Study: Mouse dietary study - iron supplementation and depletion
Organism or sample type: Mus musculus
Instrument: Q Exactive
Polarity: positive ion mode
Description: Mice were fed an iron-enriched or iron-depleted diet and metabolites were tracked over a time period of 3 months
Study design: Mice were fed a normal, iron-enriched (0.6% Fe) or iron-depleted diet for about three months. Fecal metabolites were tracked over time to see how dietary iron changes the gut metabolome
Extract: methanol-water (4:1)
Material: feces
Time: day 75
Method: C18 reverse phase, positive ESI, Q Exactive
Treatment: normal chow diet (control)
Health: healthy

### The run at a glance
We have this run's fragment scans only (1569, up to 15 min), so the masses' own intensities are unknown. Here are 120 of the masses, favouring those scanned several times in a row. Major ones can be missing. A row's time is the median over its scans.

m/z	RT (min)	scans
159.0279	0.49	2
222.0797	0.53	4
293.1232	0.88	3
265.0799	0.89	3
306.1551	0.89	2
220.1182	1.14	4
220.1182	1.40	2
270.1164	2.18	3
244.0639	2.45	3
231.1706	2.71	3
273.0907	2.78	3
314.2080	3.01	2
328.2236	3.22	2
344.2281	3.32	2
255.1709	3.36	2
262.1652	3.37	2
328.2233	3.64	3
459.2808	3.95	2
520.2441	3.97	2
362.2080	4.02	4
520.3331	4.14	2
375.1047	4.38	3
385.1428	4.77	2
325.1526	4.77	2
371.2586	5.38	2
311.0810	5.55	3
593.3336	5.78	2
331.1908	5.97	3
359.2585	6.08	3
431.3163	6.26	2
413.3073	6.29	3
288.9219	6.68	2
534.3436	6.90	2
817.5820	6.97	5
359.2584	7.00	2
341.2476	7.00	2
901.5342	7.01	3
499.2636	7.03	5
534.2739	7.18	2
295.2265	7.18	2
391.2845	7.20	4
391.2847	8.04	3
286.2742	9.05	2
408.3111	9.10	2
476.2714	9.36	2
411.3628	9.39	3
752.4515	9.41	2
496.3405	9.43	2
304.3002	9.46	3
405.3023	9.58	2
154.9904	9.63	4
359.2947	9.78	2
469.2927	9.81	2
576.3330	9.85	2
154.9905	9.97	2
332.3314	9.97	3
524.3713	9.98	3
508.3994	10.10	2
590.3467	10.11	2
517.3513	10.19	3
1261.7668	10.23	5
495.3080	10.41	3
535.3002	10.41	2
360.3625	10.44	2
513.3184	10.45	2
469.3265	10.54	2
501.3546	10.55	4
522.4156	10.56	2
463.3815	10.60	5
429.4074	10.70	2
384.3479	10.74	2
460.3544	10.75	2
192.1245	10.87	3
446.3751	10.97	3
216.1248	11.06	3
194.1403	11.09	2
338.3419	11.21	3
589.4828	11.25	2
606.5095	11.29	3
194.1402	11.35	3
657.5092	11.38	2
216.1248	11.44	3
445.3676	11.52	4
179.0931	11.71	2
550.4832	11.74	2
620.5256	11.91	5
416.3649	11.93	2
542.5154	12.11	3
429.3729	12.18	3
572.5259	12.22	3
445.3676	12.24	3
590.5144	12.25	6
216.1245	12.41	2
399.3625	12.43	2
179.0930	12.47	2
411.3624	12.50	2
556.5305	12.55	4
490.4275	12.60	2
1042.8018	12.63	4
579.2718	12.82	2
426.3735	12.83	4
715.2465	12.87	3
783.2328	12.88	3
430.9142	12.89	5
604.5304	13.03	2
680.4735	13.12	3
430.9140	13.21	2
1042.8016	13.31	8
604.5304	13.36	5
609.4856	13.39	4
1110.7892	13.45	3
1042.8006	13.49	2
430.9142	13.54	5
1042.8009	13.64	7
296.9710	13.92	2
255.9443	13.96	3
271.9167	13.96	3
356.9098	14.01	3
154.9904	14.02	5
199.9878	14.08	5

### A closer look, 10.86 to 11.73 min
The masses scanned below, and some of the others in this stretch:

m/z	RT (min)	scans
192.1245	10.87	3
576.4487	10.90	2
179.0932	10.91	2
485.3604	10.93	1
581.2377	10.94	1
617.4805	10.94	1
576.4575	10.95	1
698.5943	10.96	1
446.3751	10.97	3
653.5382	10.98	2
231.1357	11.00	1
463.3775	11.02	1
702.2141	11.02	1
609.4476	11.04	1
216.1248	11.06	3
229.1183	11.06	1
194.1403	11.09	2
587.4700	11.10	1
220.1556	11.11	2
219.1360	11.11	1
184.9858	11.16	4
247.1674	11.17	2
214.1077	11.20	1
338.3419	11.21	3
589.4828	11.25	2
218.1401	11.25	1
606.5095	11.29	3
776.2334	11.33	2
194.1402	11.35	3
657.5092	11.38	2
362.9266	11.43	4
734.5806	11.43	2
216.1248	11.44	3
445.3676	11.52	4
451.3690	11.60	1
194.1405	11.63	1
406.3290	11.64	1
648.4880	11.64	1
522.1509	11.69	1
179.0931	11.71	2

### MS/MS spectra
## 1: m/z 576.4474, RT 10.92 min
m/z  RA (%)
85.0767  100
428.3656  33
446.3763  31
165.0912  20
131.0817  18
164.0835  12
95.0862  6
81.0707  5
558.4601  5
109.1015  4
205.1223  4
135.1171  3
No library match. Formula: undetermined. Small ions: 131.0817 C5H11N2O2+, 95.0862 C7H11+, 85.0767 C4H9N2+, 81.0707 C6H9+.

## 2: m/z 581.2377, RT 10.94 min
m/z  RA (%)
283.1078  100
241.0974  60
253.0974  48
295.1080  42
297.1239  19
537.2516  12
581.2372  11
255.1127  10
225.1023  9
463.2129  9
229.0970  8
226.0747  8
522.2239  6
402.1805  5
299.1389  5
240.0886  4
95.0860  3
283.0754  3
Best ion formula, uncertain: C33H33N4O6+.
Peaks: 225.1023 C14H13N2O+ | 229.0970 C13H13N2O2+ | 241.0974 C14H13N2O2+ | 253.0974 C15H13N2O2+ | 255.1127 C15H15N2O2+ | 283.1078 C16H15N2O3+ | 295.1080 C17H15N2O3+ | 297.1239 C17H17N2O3+ | 299.1389 C17H19N2O3+ | 537.2516 C32H33N4O4+ loss of CO2 | 581.2372 precursor

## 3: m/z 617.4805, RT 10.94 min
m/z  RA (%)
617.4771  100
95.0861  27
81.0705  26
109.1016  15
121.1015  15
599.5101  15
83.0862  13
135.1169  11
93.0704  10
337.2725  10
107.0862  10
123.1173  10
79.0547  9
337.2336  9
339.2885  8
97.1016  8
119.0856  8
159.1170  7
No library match. Formula: undetermined. Small ions: 159.1170 C12H15+, 135.1169 C10H15+, 123.1173 C9H15+, 121.1015 C9H13+, 119.0856 C9H11+, 109.1016 C8H13+, 107.0862 C8H11+, 97.1016 C7H13+, 95.0861 C7H11+, 93.0704 C7H9+, 83.0862 C6H11+, 81.0705 C6H9+, 79.0547 C6H7+.

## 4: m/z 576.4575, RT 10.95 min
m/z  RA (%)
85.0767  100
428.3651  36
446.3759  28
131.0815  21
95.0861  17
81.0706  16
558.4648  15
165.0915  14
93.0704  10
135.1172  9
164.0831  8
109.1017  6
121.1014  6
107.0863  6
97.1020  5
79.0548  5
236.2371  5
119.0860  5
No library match. Formula: undetermined. Small ions: 135.1172 C10H15+, 131.0815 C5H11N2O2+, 121.1014 C9H13+, 109.1017 C8H13+, 107.0863 C8H11+, 95.0861 C7H11+, 93.0704 C7H9+, 85.0767 C4H9N2+, 81.0706 C6H9+.

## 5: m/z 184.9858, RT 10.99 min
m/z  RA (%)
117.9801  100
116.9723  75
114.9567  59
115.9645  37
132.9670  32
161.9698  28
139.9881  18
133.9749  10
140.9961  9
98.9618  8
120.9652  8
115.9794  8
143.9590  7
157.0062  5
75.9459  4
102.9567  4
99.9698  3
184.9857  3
Reads as inorganic or metal-containing ion.

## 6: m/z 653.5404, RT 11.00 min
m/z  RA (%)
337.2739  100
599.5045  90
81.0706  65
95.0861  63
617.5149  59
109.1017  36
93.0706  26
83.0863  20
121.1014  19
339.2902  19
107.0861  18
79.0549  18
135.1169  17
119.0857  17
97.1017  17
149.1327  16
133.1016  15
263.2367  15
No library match. Formula: undetermined. Small ions: 149.1327 C11H17+, 135.1169 C10H15+, 133.1016 C10H13+, 121.1014 C9H13+, 119.0857 C9H11+, 109.1017 C8H13+, 107.0861 C8H11+, 97.1017 C7H13+, 95.0861 C7H11+, 93.0706 C7H9+, 83.0863 C6H11+, 81.0706 C6H9+, 79.0549 C6H7+.

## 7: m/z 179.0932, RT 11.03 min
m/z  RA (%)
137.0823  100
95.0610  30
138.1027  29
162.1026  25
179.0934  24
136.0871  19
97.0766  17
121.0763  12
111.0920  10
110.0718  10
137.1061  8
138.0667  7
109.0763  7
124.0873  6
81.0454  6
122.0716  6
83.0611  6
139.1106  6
Likely formula C8H10N4O ([M+H]+, ion C8H11N4O+).
Peaks: 81.0454 C4H5N2+ loss of C4H6N2O | 83.0611 C4H7N2+ loss of C4H4N2O | 95.0610 C5H7N2+ loss of C3H4N2O | 97.0766 C5H9N2+ loss of C3H2N2O | 109.0763 C6H9N2+ loss of C2H2N2O | 110.0718 C5H8N3+ loss of C3H3NO | 111.0920 C6H11N2+ loss of C2N2O | 121.0763 C7H9N2+ loss of CH2N2O | 122.0716 C6H8N3+ loss of C2H3NO | 124.0873 C6H10N3+ loss of C2HNO | 136.0871 C7H10N3+ loss of HNCO | 137.0823 C6H9N4+ loss of C2H2O | 138.0667 C6H8N3O+ loss of C2H3N | 179.0934 precursor

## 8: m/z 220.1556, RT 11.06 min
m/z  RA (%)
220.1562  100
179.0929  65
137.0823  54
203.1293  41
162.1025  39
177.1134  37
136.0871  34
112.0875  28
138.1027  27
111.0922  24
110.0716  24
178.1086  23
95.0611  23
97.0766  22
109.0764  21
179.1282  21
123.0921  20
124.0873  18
Best ion formula, uncertain: C11H18N5+.
Peaks: 95.0611 C5H7N2+ | 97.0766 C5H9N2+ | 109.0764 C6H9N2+ | 110.0716 C5H8N3+ | 111.0922 C6H11N2+ | 112.0875 C5H10N3+ | 123.0921 C7H11N2+ loss of C4H7N3 | 124.0873 C6H10N3+ loss of C5H8N2 | 136.0871 C7H10N3+ loss of C4H8N2 | 137.0823 C6H9N4+ loss of C5H9N | 138.1027 C7H12N3+ loss of C4H6N2 | 162.1025 C9H12N3+ loss of C2H6N2 | 178.1086 C8H12N5+ loss of C3H6 | 203.1293 C11H15N4+ loss of NH3 | 220.1562 precursor

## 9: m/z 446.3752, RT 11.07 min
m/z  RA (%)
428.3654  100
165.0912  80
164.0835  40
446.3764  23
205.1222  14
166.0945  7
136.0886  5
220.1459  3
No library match. Ranked ion formulas (unconfirmed): C27H48N3O2+ 0.50; C25H53NO3P+ 0.15. The first would be C27H47N3O2 as [M+H]+. If C27H48N3O2+: assigned ions: 428.3654 C27H46N3O+, 205.1222 C13H17O2+, 165.0912 C10H13O2+. Precursor loses H2O to 428.3654.

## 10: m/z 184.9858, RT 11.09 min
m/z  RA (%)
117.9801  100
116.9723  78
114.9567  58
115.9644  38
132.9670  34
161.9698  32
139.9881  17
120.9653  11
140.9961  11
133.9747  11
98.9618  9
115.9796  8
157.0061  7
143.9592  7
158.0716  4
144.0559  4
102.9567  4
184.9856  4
Reads as inorganic or metal-containing ion.

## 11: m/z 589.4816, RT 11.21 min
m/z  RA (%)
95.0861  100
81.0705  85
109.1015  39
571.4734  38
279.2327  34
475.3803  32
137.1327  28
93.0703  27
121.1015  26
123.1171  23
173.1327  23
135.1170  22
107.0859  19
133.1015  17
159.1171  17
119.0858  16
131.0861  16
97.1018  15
Best ion formula, uncertain: C37H65O5+. A better scan would help confirm this.
Peaks: 81.0705 C6H9+ | 93.0703 C7H9+ | 95.0861 C7H11+ | 97.1018 C7H13+ | 107.0859 C8H11+ | 109.1015 C8H13+ | 119.0858 C9H11+ | 121.1015 C9H13+ | 123.1171 C9H15+ | 131.0861 C10H11+ | 133.1015 C10H13+ | 135.1170 C10H15+ | 137.1327 C10H17+ | 159.1171 C12H15+ | 173.1327 C13H17+ | 279.2327 C18H31O2+ | 475.3803 C30H51O4+ | 571.4734 C37H63O4+ loss of H2O

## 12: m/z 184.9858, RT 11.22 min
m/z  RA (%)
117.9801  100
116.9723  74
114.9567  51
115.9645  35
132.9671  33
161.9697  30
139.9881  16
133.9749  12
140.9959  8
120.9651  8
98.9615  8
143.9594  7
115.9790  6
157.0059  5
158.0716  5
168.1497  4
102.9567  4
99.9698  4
Reads as inorganic or metal-containing ion.

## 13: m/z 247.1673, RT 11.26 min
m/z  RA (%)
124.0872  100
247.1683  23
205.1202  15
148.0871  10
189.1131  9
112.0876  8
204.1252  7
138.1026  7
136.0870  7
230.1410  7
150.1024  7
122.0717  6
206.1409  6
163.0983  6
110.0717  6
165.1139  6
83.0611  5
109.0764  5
Best ion formula, uncertain: C12H19N6+.
Peaks: 83.0611 C4H7N2+ | 109.0764 C6H9N2+ | 110.0717 C5H8N3+ | 112.0876 C5H10N3+ | 122.0717 C6H8N3+ | 124.0872 C6H10N3+ | 136.0870 C7H10N3+ | 138.1026 C7H12N3+ | 148.0871 C8H10N3+ loss of C4H9N3 | 150.1024 C8H12N3+ loss of C4H7N3 | 163.0983 C8H11N4+ loss of C4H8N2 | 165.1139 C8H13N4+ loss of C4H6N2 | 189.1131 C10H13N4+ loss of C2H6N2 | 204.1252 C10H14N5+ loss of C2H5N | 205.1202 C9H13N6+ loss of C3H6 | 206.1409 C10H16N5+ loss of C2H3N | 230.1410 C12H16N5+ loss of NH3 | 247.1683 precursor

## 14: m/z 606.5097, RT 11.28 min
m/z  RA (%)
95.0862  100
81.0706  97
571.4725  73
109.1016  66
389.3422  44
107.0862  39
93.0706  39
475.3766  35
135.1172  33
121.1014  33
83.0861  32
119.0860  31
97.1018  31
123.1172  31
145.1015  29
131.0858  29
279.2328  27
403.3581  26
Likely formula C37H64O5 ([M+NH4]+, ion C37H68NO5+).
Peaks: 81.0706 C6H9+ | 83.0861 C6H11+ | 93.0706 C7H9+ | 95.0862 C7H11+ | 97.1018 C7H13+ | 107.0862 C8H11+ | 109.1016 C8H13+ | 119.0860 C9H11+ | 121.1014 C9H13+ | 123.1172 C9H15+ | 131.0858 C10H11+ | 135.1172 C10H15+ | 145.1015 C11H13+ | 279.2328 C18H31O2+ | 389.3422 C26H45O2+ | 403.3581 C27H47O2+ | 571.4725 C37H63O4+ loss of H2O + NH3

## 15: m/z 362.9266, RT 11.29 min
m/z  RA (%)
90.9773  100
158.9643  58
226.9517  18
Reads as salt cluster ion.

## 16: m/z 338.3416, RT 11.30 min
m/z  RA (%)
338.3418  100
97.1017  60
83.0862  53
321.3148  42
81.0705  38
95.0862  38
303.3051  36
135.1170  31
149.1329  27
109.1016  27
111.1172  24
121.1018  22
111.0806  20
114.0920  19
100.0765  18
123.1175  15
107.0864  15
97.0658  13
Likely formula C22H43NO ([M+H]+, ion C22H44NO+). Likely class: Fatty Acyls.
Peaks: 81.0705 C6H9+ | 83.0862 C6H11+ | 95.0862 C7H11+ | 97.0658 C6H9O+ | 97.1017 C7H13+ | 100.0765 C5H10NO+ | 107.0864 C8H11+ | 109.1016 C8H13+ | 111.0806 C7H11O+ | 111.1172 C8H15+ | 114.0920 C6H12NO+ | 121.1018 C9H13+ | 123.1175 C9H15+ | 135.1170 C10H15+ | 149.1329 C11H17+ | 303.3051 C22H39+ loss of H2O + NH3 | 321.3148 C22H41O+ loss of NH3 | 338.3418 precursor

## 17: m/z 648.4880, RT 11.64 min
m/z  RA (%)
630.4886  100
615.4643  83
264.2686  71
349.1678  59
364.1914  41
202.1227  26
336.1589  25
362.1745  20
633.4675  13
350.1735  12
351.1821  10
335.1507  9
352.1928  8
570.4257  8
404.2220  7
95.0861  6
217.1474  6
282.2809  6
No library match. Formula: undetermined. Small ions: 95.0861 C7H11+.

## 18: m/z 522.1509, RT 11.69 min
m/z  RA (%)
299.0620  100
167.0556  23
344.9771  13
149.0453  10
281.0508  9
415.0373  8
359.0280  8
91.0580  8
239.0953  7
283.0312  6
Reads as siloxane background ion.

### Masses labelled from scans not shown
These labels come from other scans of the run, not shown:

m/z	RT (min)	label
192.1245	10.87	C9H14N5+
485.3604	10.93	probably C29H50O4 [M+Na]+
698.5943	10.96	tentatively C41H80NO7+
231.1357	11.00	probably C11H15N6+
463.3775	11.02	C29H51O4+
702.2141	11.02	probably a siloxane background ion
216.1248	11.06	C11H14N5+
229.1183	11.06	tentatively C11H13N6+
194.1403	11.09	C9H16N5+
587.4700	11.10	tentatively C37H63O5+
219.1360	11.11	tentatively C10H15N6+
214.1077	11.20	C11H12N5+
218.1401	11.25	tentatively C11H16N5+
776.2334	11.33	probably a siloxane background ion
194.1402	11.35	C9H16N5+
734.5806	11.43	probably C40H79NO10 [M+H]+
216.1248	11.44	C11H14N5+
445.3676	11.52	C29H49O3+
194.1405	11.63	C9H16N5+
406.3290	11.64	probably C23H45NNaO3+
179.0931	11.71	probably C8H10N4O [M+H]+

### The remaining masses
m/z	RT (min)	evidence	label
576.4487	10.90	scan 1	unlabelled
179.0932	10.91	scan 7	probably C8H10N4O [M+H]+
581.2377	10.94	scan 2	tentatively C33H33N4O6+
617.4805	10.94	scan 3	unlabelled
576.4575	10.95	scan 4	unlabelled
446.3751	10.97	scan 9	unlabelled
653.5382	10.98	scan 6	unlabelled
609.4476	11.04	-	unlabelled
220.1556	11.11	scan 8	tentatively C11H18N5+
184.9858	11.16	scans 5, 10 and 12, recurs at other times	probably an inorganic or metal-containing ion (perhaps background, or a peak's tail)
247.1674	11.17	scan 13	tentatively C12H19N6+
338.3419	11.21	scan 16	probably C22H43NO [M+H]+
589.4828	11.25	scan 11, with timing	probably [M+H]+ of the molecule that gives 606.5095 (C37H64O5)
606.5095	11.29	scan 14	probably C37H64O5 [M+NH4]+
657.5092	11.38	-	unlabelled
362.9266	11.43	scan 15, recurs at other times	probably a salt cluster ion (perhaps background, or a peak's tail)
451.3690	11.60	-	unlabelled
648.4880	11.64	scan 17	unlabelled
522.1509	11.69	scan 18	probably a siloxane background ion

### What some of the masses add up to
- At 11.29 min, 2 masses probably come from one molecule, C37H64O5: 606.5095 [M+NH4]+ and 589.4828 [M+H]+.